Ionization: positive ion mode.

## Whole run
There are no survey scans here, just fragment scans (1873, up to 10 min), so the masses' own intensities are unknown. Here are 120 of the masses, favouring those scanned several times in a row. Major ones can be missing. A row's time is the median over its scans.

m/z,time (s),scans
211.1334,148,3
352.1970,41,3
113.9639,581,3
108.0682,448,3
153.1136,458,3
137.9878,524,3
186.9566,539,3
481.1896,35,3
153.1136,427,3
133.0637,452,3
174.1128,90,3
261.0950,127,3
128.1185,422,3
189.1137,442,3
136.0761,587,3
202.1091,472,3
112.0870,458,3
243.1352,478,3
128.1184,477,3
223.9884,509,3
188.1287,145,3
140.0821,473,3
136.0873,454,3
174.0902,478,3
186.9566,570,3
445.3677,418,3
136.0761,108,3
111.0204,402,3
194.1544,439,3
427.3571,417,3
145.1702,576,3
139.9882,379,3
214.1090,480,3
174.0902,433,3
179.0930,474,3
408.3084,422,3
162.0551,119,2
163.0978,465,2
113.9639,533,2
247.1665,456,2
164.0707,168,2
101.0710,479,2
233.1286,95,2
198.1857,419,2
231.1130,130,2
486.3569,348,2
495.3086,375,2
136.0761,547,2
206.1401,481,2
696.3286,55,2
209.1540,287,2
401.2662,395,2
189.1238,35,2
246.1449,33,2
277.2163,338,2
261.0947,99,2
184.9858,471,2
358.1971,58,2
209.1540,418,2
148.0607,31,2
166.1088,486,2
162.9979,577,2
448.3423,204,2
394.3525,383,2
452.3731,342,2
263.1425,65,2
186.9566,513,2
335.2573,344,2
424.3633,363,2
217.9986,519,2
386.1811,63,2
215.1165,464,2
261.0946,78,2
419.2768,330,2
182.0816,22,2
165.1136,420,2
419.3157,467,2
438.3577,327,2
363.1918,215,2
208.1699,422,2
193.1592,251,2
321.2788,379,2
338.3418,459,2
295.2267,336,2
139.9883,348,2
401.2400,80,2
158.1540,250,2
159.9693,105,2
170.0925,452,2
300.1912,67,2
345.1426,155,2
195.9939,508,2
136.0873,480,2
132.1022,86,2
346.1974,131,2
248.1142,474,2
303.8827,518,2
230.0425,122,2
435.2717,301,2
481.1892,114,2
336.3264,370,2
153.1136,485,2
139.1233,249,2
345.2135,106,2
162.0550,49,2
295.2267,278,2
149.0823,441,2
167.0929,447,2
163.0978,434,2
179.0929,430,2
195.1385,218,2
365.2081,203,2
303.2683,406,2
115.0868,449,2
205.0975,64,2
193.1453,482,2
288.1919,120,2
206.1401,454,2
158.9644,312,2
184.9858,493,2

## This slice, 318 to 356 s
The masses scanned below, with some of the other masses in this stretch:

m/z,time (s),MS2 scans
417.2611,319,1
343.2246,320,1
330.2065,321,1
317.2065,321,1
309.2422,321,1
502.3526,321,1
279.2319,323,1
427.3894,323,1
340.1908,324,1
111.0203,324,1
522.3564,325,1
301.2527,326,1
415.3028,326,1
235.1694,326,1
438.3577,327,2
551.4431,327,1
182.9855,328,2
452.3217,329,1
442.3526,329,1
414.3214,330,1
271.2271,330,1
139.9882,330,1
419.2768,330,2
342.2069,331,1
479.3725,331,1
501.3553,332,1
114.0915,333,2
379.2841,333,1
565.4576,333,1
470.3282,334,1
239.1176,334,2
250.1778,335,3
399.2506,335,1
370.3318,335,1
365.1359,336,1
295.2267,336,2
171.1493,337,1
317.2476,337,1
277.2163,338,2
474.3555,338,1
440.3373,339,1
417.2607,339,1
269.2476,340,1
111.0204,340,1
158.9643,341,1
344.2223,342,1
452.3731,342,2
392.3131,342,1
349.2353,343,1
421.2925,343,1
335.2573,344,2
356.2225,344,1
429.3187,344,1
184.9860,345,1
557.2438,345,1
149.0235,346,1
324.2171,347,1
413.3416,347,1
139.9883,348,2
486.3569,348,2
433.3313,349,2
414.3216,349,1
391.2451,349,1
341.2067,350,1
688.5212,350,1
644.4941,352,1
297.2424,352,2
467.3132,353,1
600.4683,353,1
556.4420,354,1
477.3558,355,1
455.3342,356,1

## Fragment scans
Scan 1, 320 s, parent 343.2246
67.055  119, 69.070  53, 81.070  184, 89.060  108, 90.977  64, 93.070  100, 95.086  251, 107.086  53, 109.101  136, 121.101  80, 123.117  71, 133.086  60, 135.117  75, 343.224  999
Tentative composition C20H32NaO3+. A better scan would help confirm this. Estimated probability 0.72.

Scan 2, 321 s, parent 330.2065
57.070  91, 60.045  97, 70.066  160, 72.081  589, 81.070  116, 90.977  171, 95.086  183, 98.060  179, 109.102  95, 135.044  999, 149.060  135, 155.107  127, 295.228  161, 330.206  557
Assigned product ions: 135.044 C8H7O2+, 95.086 C7H11+, 72.081 C4H10N+. [M+H]+ of C20H27NO3; best candidate, uncertain: Piperamide-C9:1, O=C(CCCCCCC=Cc1ccc2c(c1)OCO2)N1CCCC1. Estimated probability 0.58. Class: Benzodioxoles.
Chance of each structure for C20H27NO3 [M+H]+:
  Piperamide-C9:1, O=C(CCCCCCC=Cc1ccc2c(c1)OCO2)N1CCCC1 0.58
  CC(C)CNC(=O)C=CCCCC=CCc1ccc2c(c1)OCO2 0.04
  other 0.38

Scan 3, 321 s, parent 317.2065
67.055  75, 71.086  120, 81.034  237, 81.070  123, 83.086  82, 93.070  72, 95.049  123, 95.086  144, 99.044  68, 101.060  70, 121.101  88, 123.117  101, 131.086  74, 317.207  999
Low-mass fragments fit 95.086 C7H11+, 95.049 C6H7O+, 81.070 C6H9+, 81.034 C5H5O+, 71.086 C5H11+. Candidate ion formulas, none certain: C15H29N2O5+, score 0.26.

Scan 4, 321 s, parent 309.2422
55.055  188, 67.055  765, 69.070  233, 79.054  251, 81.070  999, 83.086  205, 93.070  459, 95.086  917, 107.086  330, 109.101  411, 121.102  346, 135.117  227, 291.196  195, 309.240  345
Peaks explained: 95.086 C7H11+, 93.070 C7H9+, 81.070 C6H9+, 67.055 C5H7+. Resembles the [M+H-H2O]+ spectrum of FA 18:2 (m/z 263.2369); the precursor differs by +CH2O2. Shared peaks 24, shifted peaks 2. Ion formula C19H33O3+. The link is tentative.

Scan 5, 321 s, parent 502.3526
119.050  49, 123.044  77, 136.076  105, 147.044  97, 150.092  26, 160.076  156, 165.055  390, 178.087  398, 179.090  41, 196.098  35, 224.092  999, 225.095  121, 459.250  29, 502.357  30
Low-mass fragments fit 136.076 C8H10NO+, 123.044 C7H7O2+. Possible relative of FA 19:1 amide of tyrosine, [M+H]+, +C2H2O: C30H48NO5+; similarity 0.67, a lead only.

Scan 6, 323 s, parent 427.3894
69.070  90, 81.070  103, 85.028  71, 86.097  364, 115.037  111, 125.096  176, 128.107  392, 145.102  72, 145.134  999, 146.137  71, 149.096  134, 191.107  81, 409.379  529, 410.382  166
Fragment formulas: 409.379 C25H49N2O2+, 145.134 C7H17N2O+, 128.107 C7H14NO+, 86.097 C5H12N+. C25H51N2O3+; most likely C25H50N2O3 as [M+H]+. No structure assigned. Estimated probability 0.94.
Chance of each structure for C25H50N2O3 [M+H]+:
  CCCCCCC(O)CCCCCCCCCCC(=O)NCCCCCNC(C)=O (in silico) 0.13
  other 0.87

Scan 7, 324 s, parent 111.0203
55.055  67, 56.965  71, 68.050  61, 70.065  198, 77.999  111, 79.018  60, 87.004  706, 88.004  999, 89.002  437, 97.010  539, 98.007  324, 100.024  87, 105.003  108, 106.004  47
No annotation.

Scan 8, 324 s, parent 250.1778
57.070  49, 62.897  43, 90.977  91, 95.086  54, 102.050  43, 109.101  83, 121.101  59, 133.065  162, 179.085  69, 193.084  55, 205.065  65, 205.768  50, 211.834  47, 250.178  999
Composition C13H25NNaO2+; not identified further. This ion alone may not settle the call.

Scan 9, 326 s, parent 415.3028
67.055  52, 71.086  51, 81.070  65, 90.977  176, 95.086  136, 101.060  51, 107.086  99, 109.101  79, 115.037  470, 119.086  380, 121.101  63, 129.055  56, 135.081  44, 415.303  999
Tentative composition C21H44NaO6+. This ion alone may not settle the call. Estimated probability 0.70.

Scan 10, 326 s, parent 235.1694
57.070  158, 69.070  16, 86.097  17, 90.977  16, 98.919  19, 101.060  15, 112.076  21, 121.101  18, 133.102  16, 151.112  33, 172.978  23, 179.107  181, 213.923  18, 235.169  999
Mass differences fit C4H8 to 179.107. Fragments: 179.107 C11H15O2+, 151.112 C10H15O+, 121.101 C9H13+, 57.070 C4H9+. [M+H]+ of C15H22O2, probably 3,5-Ditert-butyl-4-hydroxybenzaldehyde, CC(C)(C)c1cc(C=O)cc(C(C)(C)C)c1O. Estimated probability 0.76.
Chance of each structure for C15H22O2 [M+H]+:
  3,5-Ditert-butyl-4-hydroxybenzaldehyde, CC(C)(C)c1cc(C=O)cc(C(C)(C)C)c1O 0.76
  3,5-Di-tert-butylsalicylaldehyde, CC(C)(C)c1cc(C=O)c(O)c(C(C)(C)C)c1 0.05
  2-(2,6-ditert-butylpyran-4-ylidene)acetaldehyde, CC(C)(C)C1=CC(=CC=O)C=C(C(C)(C)C)O1 0.04
  other 0.15

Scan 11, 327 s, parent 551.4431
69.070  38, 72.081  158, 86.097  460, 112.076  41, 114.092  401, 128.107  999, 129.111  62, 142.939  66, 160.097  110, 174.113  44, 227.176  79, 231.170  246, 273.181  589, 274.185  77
Low-mass fragments fit 160.097 C7H14NO3+, 128.107 C7H14NO+, 114.092 C6H12NO+, 86.097 C5H12N+, 72.081 C4H10N+. Candidate ion formulas, none certain: C32H59N2O5+, score 0.44.

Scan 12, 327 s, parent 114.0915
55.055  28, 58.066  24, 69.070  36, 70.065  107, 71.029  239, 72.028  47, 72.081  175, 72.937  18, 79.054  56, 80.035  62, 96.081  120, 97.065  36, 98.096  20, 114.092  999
Mass differences fit H2O to 96.081, H2O + NH3 to 79.054, C2H2O to 72.081, CH3NO to 69.070. C6H12NO+; most likely C6H11NO as [M+H]+. No structure assigned. Estimated probability 0.73.

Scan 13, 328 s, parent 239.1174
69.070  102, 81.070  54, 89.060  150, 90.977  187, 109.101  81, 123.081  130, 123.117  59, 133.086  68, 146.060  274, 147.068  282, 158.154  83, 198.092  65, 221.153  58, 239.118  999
Tentative composition C15H15N2O+. A better scan would help confirm this. Estimated probability 0.70.

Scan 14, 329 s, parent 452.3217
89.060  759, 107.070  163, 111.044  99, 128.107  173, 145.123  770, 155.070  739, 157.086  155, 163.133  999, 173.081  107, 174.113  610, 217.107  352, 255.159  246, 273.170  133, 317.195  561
Fragment formulas: 163.133 C8H19O3+, 145.123 C8H17O2+. Composition C22H46NO8+; not identified further. Estimated probability 1.00.

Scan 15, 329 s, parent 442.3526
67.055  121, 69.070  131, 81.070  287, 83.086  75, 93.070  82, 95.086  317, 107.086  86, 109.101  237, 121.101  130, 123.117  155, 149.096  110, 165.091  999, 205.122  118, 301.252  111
Candidate ion formulas, none certain: C25H48NO5+, score 0.86. If C25H48NO5+: assigned product ions: 165.091 C10H13O2+, 123.117 C9H15+, 109.101 C8H13+, 95.086 C7H11+, 81.070 C6H9+, 69.070 C5H9+. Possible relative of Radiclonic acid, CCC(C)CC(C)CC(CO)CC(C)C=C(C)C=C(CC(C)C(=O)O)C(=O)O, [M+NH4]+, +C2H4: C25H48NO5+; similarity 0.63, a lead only.

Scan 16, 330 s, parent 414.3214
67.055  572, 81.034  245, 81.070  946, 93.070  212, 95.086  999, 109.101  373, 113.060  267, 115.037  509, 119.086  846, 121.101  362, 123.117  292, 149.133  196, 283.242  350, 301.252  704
Fragment formulas: 119.086 C9H11+, 95.086 C7H11+, 81.070 C6H9+. C23H44NO5+; most likely C23H40O5 as [M+NH4]+. No structure assigned. Estimated probability 0.96.

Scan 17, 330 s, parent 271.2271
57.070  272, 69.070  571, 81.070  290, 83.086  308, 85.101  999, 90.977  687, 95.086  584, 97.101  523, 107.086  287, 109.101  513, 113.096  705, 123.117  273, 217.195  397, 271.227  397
Peaks explained: 113.096 C7H13O+, 109.101 C8H13+, 97.101 C7H13+, 95.086 C7H11+, 85.101 C6H13+, 69.070 C5H9+. C16H31O3+; most likely C16H30O3 as [M+H]+. No structure assigned. Estimated probability 0.93. Class: Fatty Acyls.

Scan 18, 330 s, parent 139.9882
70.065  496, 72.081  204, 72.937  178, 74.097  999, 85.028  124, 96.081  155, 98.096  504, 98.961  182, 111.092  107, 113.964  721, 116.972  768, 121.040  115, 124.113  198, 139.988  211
Reads as inorganic or metal-containing ion. A better scan would help confirm this. Estimated probability 0.78.

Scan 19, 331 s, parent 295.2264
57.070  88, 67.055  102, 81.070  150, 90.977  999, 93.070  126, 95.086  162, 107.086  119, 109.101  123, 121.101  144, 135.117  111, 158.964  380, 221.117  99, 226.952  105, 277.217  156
Mass differences fit H2O to 277.217. Assigned ions: 277.217 C18H29O2+, 95.086 C7H11+. Composition C18H31O3+; not identified further. Some main peaks are unassigned, so the spectrum may be mixed.

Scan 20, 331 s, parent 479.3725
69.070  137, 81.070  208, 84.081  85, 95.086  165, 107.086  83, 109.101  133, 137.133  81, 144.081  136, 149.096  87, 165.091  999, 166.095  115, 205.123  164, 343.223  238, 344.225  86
Assigned product ions: 165.091 C10H13O2+, 95.086 C7H11+, 81.070 C6H9+. C29H51O5+; most likely C29H50O5 as [M+H]+. No structure assigned. Estimated probability 0.94. Class: Prenol lipids.

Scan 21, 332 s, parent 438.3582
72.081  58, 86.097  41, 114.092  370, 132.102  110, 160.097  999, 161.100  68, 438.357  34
Fragment formulas: 160.097 C7H14NO3+, 132.102 C6H14NO2+, 114.092 C6H12NO+, 86.097 C5H12N+. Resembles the [M+H]+ spectrum of FA 19:1 amide of leucine (m/z 410.3629); the precursor differs by +CO. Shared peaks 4, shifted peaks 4. Ion C26H48NO4+, neutral C26H47NO4. Treat the relationship as a lead only.

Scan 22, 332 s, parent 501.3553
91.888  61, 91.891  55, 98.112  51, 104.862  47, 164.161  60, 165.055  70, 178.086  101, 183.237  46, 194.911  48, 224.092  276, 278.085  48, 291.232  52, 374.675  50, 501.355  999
Comes out with scan 20, and together they fit one molecule, C29H50O5, as [M+H]+ there and [M+Na]+ here. That would make the ion C29H50NaO5+.

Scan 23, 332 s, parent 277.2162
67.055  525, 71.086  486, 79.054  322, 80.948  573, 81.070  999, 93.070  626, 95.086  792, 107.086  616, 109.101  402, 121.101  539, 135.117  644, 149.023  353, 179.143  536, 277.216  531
Fragment formulas: 135.117 C10H15+, 121.101 C9H13+, 107.086 C8H11+, 95.086 C7H11+, 93.070 C7H9+, 81.070 C6H9+. Composition C18H29O2+; not identified further. Estimated probability 1.00.

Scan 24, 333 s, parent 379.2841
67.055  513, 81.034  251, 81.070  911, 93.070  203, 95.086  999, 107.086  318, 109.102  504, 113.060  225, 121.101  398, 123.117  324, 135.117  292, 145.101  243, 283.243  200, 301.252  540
Elutes with scan 16, and together they fit one molecule, C23H40O5, as [M+NH4]+ there and [M+H-H2O]+ here. That would make the ion C23H39O4+.
Chance of each structure for C23H38O4 [M+H]+:
  Persenone A, CCCCCC=CCC=CCCCCCC=CC(=O)CC(O)COC(C)=O 0.18
  other 0.82

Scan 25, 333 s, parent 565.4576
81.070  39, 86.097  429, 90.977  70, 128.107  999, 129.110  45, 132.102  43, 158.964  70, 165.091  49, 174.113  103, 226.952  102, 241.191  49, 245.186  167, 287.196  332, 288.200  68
Candidate ion formulas, none certain: C33H61N2O5+, score 0.57. If C33H61N2O5+: assigned product ions: 287.196 C14H27N2O4+, 245.186 C12H25N2O3+, 241.191 C13H25N2O2+, 174.113 C8H16NO3+, 128.107 C7H14NO+, 86.097 C5H12N+.

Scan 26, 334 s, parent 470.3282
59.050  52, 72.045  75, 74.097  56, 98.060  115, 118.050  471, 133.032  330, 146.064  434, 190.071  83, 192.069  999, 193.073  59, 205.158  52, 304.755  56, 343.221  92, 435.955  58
Fragments: 192.069 C7H14NO3S+, 146.064 C6H12NOS+, 133.032 C5H9O2S+, 118.050 C4H8NO3+. Tentative composition C26H48NO4S+. Estimated probability 0.51.

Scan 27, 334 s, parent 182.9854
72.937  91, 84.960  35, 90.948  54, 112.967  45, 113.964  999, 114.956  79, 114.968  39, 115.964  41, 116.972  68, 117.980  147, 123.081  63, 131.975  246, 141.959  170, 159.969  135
Reads as inorganic or metal-containing ion. Estimated probability 0.80.

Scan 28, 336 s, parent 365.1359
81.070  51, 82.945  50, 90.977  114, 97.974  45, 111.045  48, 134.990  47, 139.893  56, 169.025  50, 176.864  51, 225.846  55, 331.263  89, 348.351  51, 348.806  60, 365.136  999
Tentative composition C20H22NaO5+. A better scan would help confirm this.

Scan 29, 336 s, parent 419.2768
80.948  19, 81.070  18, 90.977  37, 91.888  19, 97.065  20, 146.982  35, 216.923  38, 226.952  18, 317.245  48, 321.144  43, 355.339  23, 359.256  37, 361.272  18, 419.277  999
Elutes with scan 16, and the two masses fit one molecule, C23H40O5, as [M+NH4]+ there and [M+Na]+ here. That would make the ion C23H40NaO5+.

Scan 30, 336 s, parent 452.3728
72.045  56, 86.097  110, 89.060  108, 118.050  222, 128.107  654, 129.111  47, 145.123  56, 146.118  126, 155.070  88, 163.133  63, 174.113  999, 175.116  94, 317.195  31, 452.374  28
Tentative composition C27H50NO4+. A better scan would help confirm this. Estimated probability 0.57.

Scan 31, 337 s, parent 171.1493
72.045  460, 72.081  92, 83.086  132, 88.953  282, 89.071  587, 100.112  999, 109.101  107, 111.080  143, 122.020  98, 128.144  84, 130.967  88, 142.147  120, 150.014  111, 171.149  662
Fragments: 111.080 C7H11O+, 109.101 C8H13+, 100.112 C6H14N+, 89.071 C3H9N2O+, 83.086 C6H11+, 72.045 C3H6NO+. C9H19N2O+; most likely C9H18N2O as [M+H]+. No structure assigned. Estimated probability 0.82.

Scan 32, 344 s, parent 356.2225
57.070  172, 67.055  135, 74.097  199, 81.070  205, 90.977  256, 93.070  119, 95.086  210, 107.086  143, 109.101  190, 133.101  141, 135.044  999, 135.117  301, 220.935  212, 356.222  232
Fragments: 135.117 C10H15+, 135.044 C8H7O2+, 95.086 C7H11+. Composition C22H30NO3+; not identified further. Estimated probability 0.97.

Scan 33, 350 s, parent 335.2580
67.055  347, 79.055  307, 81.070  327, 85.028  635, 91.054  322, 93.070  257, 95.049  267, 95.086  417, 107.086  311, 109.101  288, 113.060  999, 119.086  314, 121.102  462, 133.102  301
Assigned product ions: 121.102 C9H13+, 113.060 C6H9O2+, 95.086 C7H11+, 85.028 C4H5O2+, 81.070 C6H9+, 67.055 C5H7+. Composition C21H35O3+; not identified further. Estimated probability 1.00.

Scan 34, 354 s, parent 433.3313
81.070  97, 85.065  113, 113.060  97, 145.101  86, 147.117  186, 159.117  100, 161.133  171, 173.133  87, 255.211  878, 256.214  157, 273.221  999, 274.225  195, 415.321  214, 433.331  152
Assigned ions: 415.321 C27H43O3+, 273.221 C19H29O+, 255.211 C19H27+. Composition C27H45O4+; not identified further. Estimated probability 1.00.

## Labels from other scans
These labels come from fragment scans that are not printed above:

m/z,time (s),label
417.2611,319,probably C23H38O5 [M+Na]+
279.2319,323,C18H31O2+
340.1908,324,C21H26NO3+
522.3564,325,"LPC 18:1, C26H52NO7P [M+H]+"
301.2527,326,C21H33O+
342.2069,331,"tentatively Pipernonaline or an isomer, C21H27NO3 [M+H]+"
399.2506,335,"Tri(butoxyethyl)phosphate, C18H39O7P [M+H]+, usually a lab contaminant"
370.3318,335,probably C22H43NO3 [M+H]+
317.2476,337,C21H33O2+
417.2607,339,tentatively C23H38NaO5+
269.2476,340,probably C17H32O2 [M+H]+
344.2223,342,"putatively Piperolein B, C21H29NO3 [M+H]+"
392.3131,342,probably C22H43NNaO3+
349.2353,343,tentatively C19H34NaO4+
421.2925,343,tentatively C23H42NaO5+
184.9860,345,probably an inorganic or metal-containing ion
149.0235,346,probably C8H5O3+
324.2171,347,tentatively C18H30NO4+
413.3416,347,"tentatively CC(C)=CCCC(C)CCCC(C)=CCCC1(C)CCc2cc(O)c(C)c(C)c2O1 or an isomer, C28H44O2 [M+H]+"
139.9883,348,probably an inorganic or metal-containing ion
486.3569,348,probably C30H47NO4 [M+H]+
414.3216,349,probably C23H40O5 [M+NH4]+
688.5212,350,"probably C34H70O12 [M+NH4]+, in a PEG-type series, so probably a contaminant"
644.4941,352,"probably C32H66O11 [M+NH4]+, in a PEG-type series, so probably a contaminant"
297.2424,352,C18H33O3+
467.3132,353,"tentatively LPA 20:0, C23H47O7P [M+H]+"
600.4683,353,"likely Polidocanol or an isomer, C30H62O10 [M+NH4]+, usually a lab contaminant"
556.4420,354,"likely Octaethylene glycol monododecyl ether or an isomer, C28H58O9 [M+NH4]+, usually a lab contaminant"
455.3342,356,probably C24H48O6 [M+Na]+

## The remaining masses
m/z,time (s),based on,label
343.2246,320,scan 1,tentatively C20H32NaO3+
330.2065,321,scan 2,"tentatively Piperamide-C9:1, C20H27NO3 [M+H]+"
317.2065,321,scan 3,unknown
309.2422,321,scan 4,C19H33O3+
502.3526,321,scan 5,unknown
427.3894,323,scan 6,probably C25H50N2O3 [M+H]+
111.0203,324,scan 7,unknown
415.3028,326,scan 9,tentatively C21H44NaO6+
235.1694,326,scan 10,"likely 3,5-Ditert-butyl-4-hydroxybenzaldehyde, C15H22O2 [M+H]+, usually a lab contaminant"
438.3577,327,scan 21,probably C26H47NO4 [M+H]+
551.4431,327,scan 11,unknown
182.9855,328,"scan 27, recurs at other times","probably an inorganic or metal-containing ion (perhaps background, or a peak's tail)"
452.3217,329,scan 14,C22H46NO8+
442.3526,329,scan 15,unknown
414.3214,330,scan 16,probably C23H40O5 [M+NH4]+
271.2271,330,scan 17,probably C16H30O3 [M+H]+
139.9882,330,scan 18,probably an inorganic or metal-containing ion
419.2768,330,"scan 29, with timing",probably [M+Na]+ of the molecule that gives 414.3214 (C23H40O5)
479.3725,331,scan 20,probably C29H50O5 [M+H]+
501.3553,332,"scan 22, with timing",probably [M+Na]+ of the molecule that gives 479.3725 (C29H50O5)
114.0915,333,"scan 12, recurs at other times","probably C6H11NO [M+H]+ (perhaps background, or a peak's tail)"
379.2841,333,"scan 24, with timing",probably [M+H-H2O]+ of the molecule that gives 414.3214 (C23H40O5)
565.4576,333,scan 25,unknown
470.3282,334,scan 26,tentatively C26H48NO4S+
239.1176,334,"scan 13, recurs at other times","tentatively C15H15N2O+ (perhaps background, or a peak's tail)"
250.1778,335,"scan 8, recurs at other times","probably C13H25NNaO2+ (perhaps background, or a peak's tail)"
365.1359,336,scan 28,tentatively C20H22NaO5+
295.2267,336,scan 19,probably C18H31O3+ (the spectrum may be mixed)
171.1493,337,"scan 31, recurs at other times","probably C9H18N2O [M+H]+ (perhaps background, or a peak's tail)"
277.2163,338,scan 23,C18H29O2+
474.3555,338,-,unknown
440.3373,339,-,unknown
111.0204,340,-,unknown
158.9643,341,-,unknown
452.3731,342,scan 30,tentatively C27H50NO4+
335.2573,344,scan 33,C21H35O3+
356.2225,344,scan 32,C22H30NO3+
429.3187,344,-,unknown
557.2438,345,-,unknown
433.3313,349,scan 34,C27H45O4+
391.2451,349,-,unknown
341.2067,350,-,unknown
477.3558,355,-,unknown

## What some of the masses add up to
- At 330 s, 3 masses probably come from one molecule, C23H40O5: 414.3214 [M+NH4]+, 419.2768 [M+Na]+ and 379.2841 [M+H-H2O]+.
- At 331 s, 2 masses probably come from one molecule, C29H50O5: 479.3725 [M+H]+ and 501.3553 [M+Na]+.